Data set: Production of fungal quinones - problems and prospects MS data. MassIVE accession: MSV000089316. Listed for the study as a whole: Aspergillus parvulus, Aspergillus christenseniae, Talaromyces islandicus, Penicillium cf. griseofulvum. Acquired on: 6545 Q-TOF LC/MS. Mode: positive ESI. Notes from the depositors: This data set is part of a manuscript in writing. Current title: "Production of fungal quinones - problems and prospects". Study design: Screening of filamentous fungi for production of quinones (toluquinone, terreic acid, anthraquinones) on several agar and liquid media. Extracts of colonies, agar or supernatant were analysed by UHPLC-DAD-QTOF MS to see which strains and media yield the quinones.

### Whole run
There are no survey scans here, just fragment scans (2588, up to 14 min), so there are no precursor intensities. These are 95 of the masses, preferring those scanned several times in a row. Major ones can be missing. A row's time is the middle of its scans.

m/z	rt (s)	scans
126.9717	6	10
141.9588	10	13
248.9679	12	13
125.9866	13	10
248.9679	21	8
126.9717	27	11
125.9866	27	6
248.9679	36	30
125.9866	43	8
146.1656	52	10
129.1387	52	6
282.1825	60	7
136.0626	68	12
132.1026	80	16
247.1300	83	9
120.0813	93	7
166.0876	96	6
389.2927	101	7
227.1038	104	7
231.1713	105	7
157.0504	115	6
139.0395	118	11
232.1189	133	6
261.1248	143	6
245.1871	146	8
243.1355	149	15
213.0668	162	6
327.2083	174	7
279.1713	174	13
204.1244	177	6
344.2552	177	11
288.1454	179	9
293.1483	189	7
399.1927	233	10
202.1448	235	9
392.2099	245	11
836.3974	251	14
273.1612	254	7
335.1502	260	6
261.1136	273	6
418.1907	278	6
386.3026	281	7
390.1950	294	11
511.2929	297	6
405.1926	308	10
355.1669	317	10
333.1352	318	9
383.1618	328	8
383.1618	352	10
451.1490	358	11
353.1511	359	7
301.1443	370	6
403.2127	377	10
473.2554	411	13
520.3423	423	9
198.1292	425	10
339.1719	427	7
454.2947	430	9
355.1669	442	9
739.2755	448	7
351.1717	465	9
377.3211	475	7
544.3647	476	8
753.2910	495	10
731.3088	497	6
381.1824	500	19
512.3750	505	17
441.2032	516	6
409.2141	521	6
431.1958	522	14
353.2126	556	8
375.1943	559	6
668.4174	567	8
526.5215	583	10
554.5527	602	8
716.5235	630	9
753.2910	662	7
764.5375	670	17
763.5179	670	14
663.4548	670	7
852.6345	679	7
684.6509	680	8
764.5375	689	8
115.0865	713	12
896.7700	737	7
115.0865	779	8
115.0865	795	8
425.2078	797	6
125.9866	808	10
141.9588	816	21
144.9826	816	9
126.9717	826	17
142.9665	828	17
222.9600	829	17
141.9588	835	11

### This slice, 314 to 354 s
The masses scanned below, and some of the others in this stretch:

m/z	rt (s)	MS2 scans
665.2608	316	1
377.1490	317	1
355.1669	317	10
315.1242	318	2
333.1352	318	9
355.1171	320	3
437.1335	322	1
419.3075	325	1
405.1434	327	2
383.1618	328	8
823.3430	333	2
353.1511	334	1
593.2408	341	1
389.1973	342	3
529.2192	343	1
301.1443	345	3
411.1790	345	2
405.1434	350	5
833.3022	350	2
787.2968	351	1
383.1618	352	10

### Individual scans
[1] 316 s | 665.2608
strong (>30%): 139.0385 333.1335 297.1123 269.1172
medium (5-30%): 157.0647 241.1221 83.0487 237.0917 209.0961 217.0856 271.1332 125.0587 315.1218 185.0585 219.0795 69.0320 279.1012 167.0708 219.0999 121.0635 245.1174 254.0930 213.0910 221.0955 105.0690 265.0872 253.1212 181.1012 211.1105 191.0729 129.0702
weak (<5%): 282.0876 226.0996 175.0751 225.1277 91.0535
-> Possibly a dimer of the ion at 333.1335. Low-mass fragments fit 129.0702 C10H9+, 105.0690 C8H9+. No confident formula. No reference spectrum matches.

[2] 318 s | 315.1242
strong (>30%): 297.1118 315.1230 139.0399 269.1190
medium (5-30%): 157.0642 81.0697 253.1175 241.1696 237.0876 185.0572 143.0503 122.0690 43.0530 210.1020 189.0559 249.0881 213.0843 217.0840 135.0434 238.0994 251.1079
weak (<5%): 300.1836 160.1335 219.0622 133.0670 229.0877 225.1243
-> Ion C18H19O5+, likely [M+H]+ of C18H18O5; structure open.

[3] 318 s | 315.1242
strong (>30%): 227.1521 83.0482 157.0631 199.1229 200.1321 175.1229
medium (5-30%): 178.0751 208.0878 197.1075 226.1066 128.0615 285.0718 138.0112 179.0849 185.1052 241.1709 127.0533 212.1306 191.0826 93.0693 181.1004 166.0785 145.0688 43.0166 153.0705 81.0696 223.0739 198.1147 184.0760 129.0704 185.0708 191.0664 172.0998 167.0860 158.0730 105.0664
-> Best ion formula, uncertain: C18H19O5+. Much of the strong signal is not assigned to this ion.

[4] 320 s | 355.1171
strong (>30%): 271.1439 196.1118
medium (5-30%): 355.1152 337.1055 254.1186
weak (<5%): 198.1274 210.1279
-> Ion formula C18H20NaO6+; adduct and structure open. This ion alone may not settle the call. Much of the strong signal is not assigned to this ion.

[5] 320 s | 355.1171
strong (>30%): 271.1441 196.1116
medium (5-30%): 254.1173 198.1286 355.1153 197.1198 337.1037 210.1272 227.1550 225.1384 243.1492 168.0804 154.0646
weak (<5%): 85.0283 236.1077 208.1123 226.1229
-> Ion formula C18H20NaO6+; adduct and structure open. This ion alone may not settle the call. Much of the strong signal is not assigned to this ion.

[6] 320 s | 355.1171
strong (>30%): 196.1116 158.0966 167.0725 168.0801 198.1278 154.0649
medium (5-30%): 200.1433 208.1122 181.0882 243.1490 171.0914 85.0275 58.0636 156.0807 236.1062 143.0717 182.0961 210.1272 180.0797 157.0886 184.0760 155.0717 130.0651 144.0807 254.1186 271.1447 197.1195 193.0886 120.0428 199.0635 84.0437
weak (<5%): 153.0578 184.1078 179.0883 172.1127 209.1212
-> Best ion formula, uncertain: C18H20NaO6+. This ion alone may not settle the call. Much of the strong signal is not assigned to this ion.

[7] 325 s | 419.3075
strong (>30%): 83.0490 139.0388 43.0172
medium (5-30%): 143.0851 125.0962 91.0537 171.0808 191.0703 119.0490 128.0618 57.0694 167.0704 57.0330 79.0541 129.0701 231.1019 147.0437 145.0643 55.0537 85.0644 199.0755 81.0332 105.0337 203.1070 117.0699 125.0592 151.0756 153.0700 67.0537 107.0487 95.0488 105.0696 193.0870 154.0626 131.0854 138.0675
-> Low-mass fragments fit 167.0704 C9H11O3+, 151.0756 C9H11O2+, 143.0851 C11H11+, 139.0388 C7H7O3+, 131.0854 C10H11+, 129.0701 C10H9+, 125.0962 C8H13O+, 117.0699 C9H9+, 105.0696 C8H9+, 91.0537 C7H7+, 83.0490 C5H7O+, 79.0541 C6H7+, 67.0537 C5H7+, 57.0694 C4H9+, 57.0330 C3H5O+, 55.0537 C4H7+, 43.0172 C2H3O+. No confident formula. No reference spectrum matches.

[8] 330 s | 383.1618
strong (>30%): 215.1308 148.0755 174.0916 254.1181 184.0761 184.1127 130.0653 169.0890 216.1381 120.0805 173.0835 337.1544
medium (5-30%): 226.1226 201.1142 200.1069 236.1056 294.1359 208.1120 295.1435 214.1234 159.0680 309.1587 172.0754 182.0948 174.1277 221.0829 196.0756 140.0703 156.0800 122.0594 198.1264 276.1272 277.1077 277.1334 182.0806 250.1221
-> Probably not a sample metabolite as such: calcium adduct ion, CaC17H29NO6+.

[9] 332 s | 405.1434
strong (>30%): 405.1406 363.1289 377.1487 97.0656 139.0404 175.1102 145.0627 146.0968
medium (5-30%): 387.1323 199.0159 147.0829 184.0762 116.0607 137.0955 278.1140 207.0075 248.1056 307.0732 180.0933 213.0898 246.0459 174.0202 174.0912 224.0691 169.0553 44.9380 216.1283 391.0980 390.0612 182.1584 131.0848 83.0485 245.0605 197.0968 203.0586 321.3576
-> Mass differences fit C2H2O to 363.1289. Low-mass fragments fit 146.0968 C10H12N+, 131.0848 C10H11+. No confident formula. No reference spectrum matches.

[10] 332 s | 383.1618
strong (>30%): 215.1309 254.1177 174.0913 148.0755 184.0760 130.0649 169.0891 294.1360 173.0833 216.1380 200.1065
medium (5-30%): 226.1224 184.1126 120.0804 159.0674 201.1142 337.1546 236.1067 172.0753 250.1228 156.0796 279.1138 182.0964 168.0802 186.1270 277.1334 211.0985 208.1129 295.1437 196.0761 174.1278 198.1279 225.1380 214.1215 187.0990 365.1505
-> Probably not a sample metabolite as such: calcium adduct ion, CaC17H29NO6+.

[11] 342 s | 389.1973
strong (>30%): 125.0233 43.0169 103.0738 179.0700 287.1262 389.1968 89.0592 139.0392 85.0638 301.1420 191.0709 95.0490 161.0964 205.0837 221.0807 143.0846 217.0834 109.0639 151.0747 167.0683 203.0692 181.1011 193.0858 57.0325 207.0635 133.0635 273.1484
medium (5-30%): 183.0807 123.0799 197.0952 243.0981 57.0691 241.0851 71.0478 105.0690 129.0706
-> [M+H]+ of C22H28O6; probably 7-desmethylcitreoviridin, COc1cc(=O)oc(C=CC=CC=CC=CC2(C)OC(C)C(C)(O)C2O)c1C or a near isomer.
Chance of each structure for C22H28O6 [M+H]+:
7-desmethylcitreoviridin, COc1cc(=O)oc(C=CC=CC=CC=CC2(C)OC(C)C(C)(O)C2O)c1C 0.39
COc1cc(=O)oc(C=CC=CC=CC(C)=CC2(C)OCC(C)(O)C2O)c1C 0.08
none of these 0.53
Annotated peaks:
43.0169 C2H3O+
57.0325 C3H5O+
57.0691 C4H9+
85.0638 C5H9O+
95.0490 C6H7O+
105.0690 C8H9+
109.0639 C7H9O+
123.0799 C8H11O+
125.0233 C6H5O3+
133.0635 C9H9O+
139.0392 C7H7O3+
143.0846 C11H11+
151.0747 C9H11O2+
161.0964 C11H13O+
179.0700 C10H11O3+
181.1011 C14H13+
183.0807 C13H11O+
193.0858 C11H13O3+
197.0952 C14H13O+
203.0692 C12H11O3+
207.0635 C11H11O4+
221.0807 C12H13O4+
241.0851 C15H13O3+
273.1484 C17H21O3+
287.1262 C17H19O4+
301.1420 C18H21O4+ loss of C4H8O2
389.1968 C22H29O6+ precursor

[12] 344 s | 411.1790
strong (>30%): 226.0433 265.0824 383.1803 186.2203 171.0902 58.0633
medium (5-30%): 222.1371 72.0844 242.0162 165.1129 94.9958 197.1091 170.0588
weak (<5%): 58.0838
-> Elutes with scan 11, and the two masses fit one molecule, C22H28O6, as [M+H]+ there and [M+Na]+ here. Likely 7-desmethylcitreoviridin, COc1cc(=O)oc(C=CC=CC=CC=CC2(C)OC(C)C(C)(O)C2O)c1C (C22H28O6, [M+Na]+). This ion alone may not settle the call.
Annotated peaks:
265.0824 C15H14NaO3+
383.1803 C21H28NaO5+ loss of CO

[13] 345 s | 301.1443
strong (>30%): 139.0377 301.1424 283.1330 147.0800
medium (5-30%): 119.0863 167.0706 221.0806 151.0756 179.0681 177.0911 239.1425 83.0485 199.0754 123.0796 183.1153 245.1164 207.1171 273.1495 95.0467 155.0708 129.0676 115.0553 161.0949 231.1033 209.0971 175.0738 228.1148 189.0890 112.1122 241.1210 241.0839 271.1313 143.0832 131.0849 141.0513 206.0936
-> Ion formula C18H21O4+; adduct and structure open.
Annotated peaks:
83.0485 C5H7O+
123.0796 C8H11O+
131.0849 C10H11+
139.0377 C7H7O3+
147.0800 C10H11O+
151.0756 C9H11O2+
161.0949 C11H13O+
167.0706 C9H11O3+
177.0911 C11H13O2+
183.1153 C14H15+
199.0754 C13H11O2+
207.1171 C16H15+ loss of C2H6O4
221.0806 C12H13O4+ loss of C6H8
239.1425 C17H19O+ loss of CH2O3
241.0839 C15H13O3+ loss of C3H8O
241.1210 C16H17O2+ loss of C2H4O2
245.1164 C15H17O3+ loss of C3H4O
271.1313 C17H19O3+ loss of CH2O
283.1330 C18H19O3+ loss of H2O
301.1424 C18H21O4+ precursor

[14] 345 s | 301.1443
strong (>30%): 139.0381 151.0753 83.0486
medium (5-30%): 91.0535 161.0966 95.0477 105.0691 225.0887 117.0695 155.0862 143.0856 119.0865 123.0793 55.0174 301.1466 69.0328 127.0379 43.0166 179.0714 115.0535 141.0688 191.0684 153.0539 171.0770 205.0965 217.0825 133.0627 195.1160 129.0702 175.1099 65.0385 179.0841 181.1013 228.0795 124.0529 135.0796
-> Best ion formula, uncertain: C18H21O4+.
Annotated peaks:
55.0174 C3H3O+
65.0385 C5H5+
69.0328 C4H5O+
83.0486 C5H7O+
91.0535 C7H7+
105.0691 C8H9+
115.0535 C9H7+
117.0695 C9H9+
123.0793 C8H11O+
127.0379 C6H7O3+
129.0702 C10H9+
135.0796 C9H11O+
139.0381 C7H7O3+
141.0688 C11H9+
143.0856 C11H11+
151.0753 C9H11O2+
153.0539 C8H9O3+
161.0966 C11H13O+
179.0841 C14H11+
181.1013 C14H13+
195.1160 C15H15+

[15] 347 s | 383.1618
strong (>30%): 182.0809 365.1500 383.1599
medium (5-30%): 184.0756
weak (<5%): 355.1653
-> Ion C21H23N2O5+, likely [M+H]+ of C21H22N2O5; structure open.
Chance of each structure for C21H22N2O5 [M+H]+:
3-hydroxysperadine A, CC(O)=C1C(=O)C2C3C(Cc4cccc5c4C3(O)C(=O)N5C)C(C)(C)N2C1=O 0.50
none of these 0.50
Annotated peaks:
182.0809 C9H12NO3+
184.0756 C12H10NO+
355.1653 C20H23N2O4+ loss of CO
365.1500 C21H21N2O4+ loss of H2O
383.1599 C21H23N2O5+ precursor

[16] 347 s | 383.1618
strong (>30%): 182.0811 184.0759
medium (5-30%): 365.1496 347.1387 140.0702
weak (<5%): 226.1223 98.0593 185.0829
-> Ion C21H23N2O5+; neutral C21H22N2O5, RDBE 12; structure open.
Annotated peaks:
140.0702 C7H10NO2+
182.0811 C9H12NO3+
184.0759 C12H10NO+
347.1387 C21H19N2O3+ loss of 2 H2O
365.1496 C21H21N2O4+ loss of H2O

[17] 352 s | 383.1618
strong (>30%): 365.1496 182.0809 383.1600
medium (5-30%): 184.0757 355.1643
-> Ion C21H23N2O5+, likely [M+H]+ of C21H22N2O5; structure open.
Chance of each structure for C21H22N2O5 [M+H]+:
3-hydroxysperadine A, CC(O)=C1C(=O)C2C3C(Cc4cccc5c4C3(O)C(=O)N5C)C(C)(C)N2C1=O 0.50
none of these 0.50
Annotated peaks:
182.0809 C9H12NO3+
184.0757 C12H10NO+
355.1643 C20H23N2O4+ loss of CO
365.1496 C21H21N2O4+ loss of H2O
383.1600 C21H23N2O5+ precursor

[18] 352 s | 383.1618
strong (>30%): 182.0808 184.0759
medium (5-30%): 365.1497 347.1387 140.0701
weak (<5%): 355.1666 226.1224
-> Level 4: C21H22N2O5 | [M+H]+.
Annotated peaks:
140.0701 C7H10NO2+
182.0808 C9H12NO3+
184.0759 C12H10NO+
226.1224 C15H16NO+
347.1387 C21H19N2O3+ loss of 2 H2O
365.1497 C21H21N2O4+ loss of H2O

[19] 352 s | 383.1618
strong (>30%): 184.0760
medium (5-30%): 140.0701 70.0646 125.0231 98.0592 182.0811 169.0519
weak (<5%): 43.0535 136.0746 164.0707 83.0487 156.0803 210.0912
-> Level 4: C21H22N2O5 | [M+H]+.
Annotated peaks:
43.0535 C3H7+
70.0646 C4H8N+
98.0592 C5H8NO+
125.0231 C6H5O3+
140.0701 C7H10NO2+
182.0811 C9H12NO3+
184.0760 C12H10NO+

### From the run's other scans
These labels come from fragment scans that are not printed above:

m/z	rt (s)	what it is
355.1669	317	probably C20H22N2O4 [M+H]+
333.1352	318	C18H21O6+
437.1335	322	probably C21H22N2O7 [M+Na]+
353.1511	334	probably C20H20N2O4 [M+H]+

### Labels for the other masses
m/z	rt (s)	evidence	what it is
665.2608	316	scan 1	no label
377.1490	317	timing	probably [M+Na]+ of the molecule that gives 355.1669 (C20H22N2O4)
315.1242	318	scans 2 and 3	probably C18H18O5 [M+H]+
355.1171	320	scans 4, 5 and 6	probably C18H20NaO6+ (the spectrum may be mixed)
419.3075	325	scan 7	no label
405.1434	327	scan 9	no label
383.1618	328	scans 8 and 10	probably a calcium adduct ion
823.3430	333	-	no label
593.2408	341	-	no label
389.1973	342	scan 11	likely 7-desmethylcitreoviridin or an isomer, C22H28O6 [M+H]+
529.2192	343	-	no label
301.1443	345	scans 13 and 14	C18H21O4+
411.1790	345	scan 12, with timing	probably [M+Na]+ of the molecule that gives 389.1973 (likely 7-desmethylcitreoviridin or an isomer)
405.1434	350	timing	probably [M+Na]+ of the molecule that gives 383.1618 (C21H22N2O5)
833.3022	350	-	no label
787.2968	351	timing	probably [2M+Na]+ of the molecule that gives 383.1618 (C21H22N2O5)
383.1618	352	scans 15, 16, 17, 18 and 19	probably C21H22N2O5 [M+H]+

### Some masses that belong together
- At 317 s, 2 masses probably come from one molecule, C20H22N2O4: 355.1669 [M+H]+ and 377.1490 [M+Na]+.
- At 342 s, 2 masses probably come from one molecule, likely 7-desmethylcitreoviridin or an isomer (C22H28O6): 389.1973 [M+H]+ and 411.1790 [M+Na]+.
- At 352 s, 3 masses probably come from one molecule, C21H22N2O5: 383.1618 [M+H]+, 405.1434 [M+Na]+ and 787.2968 [2M+Na]+.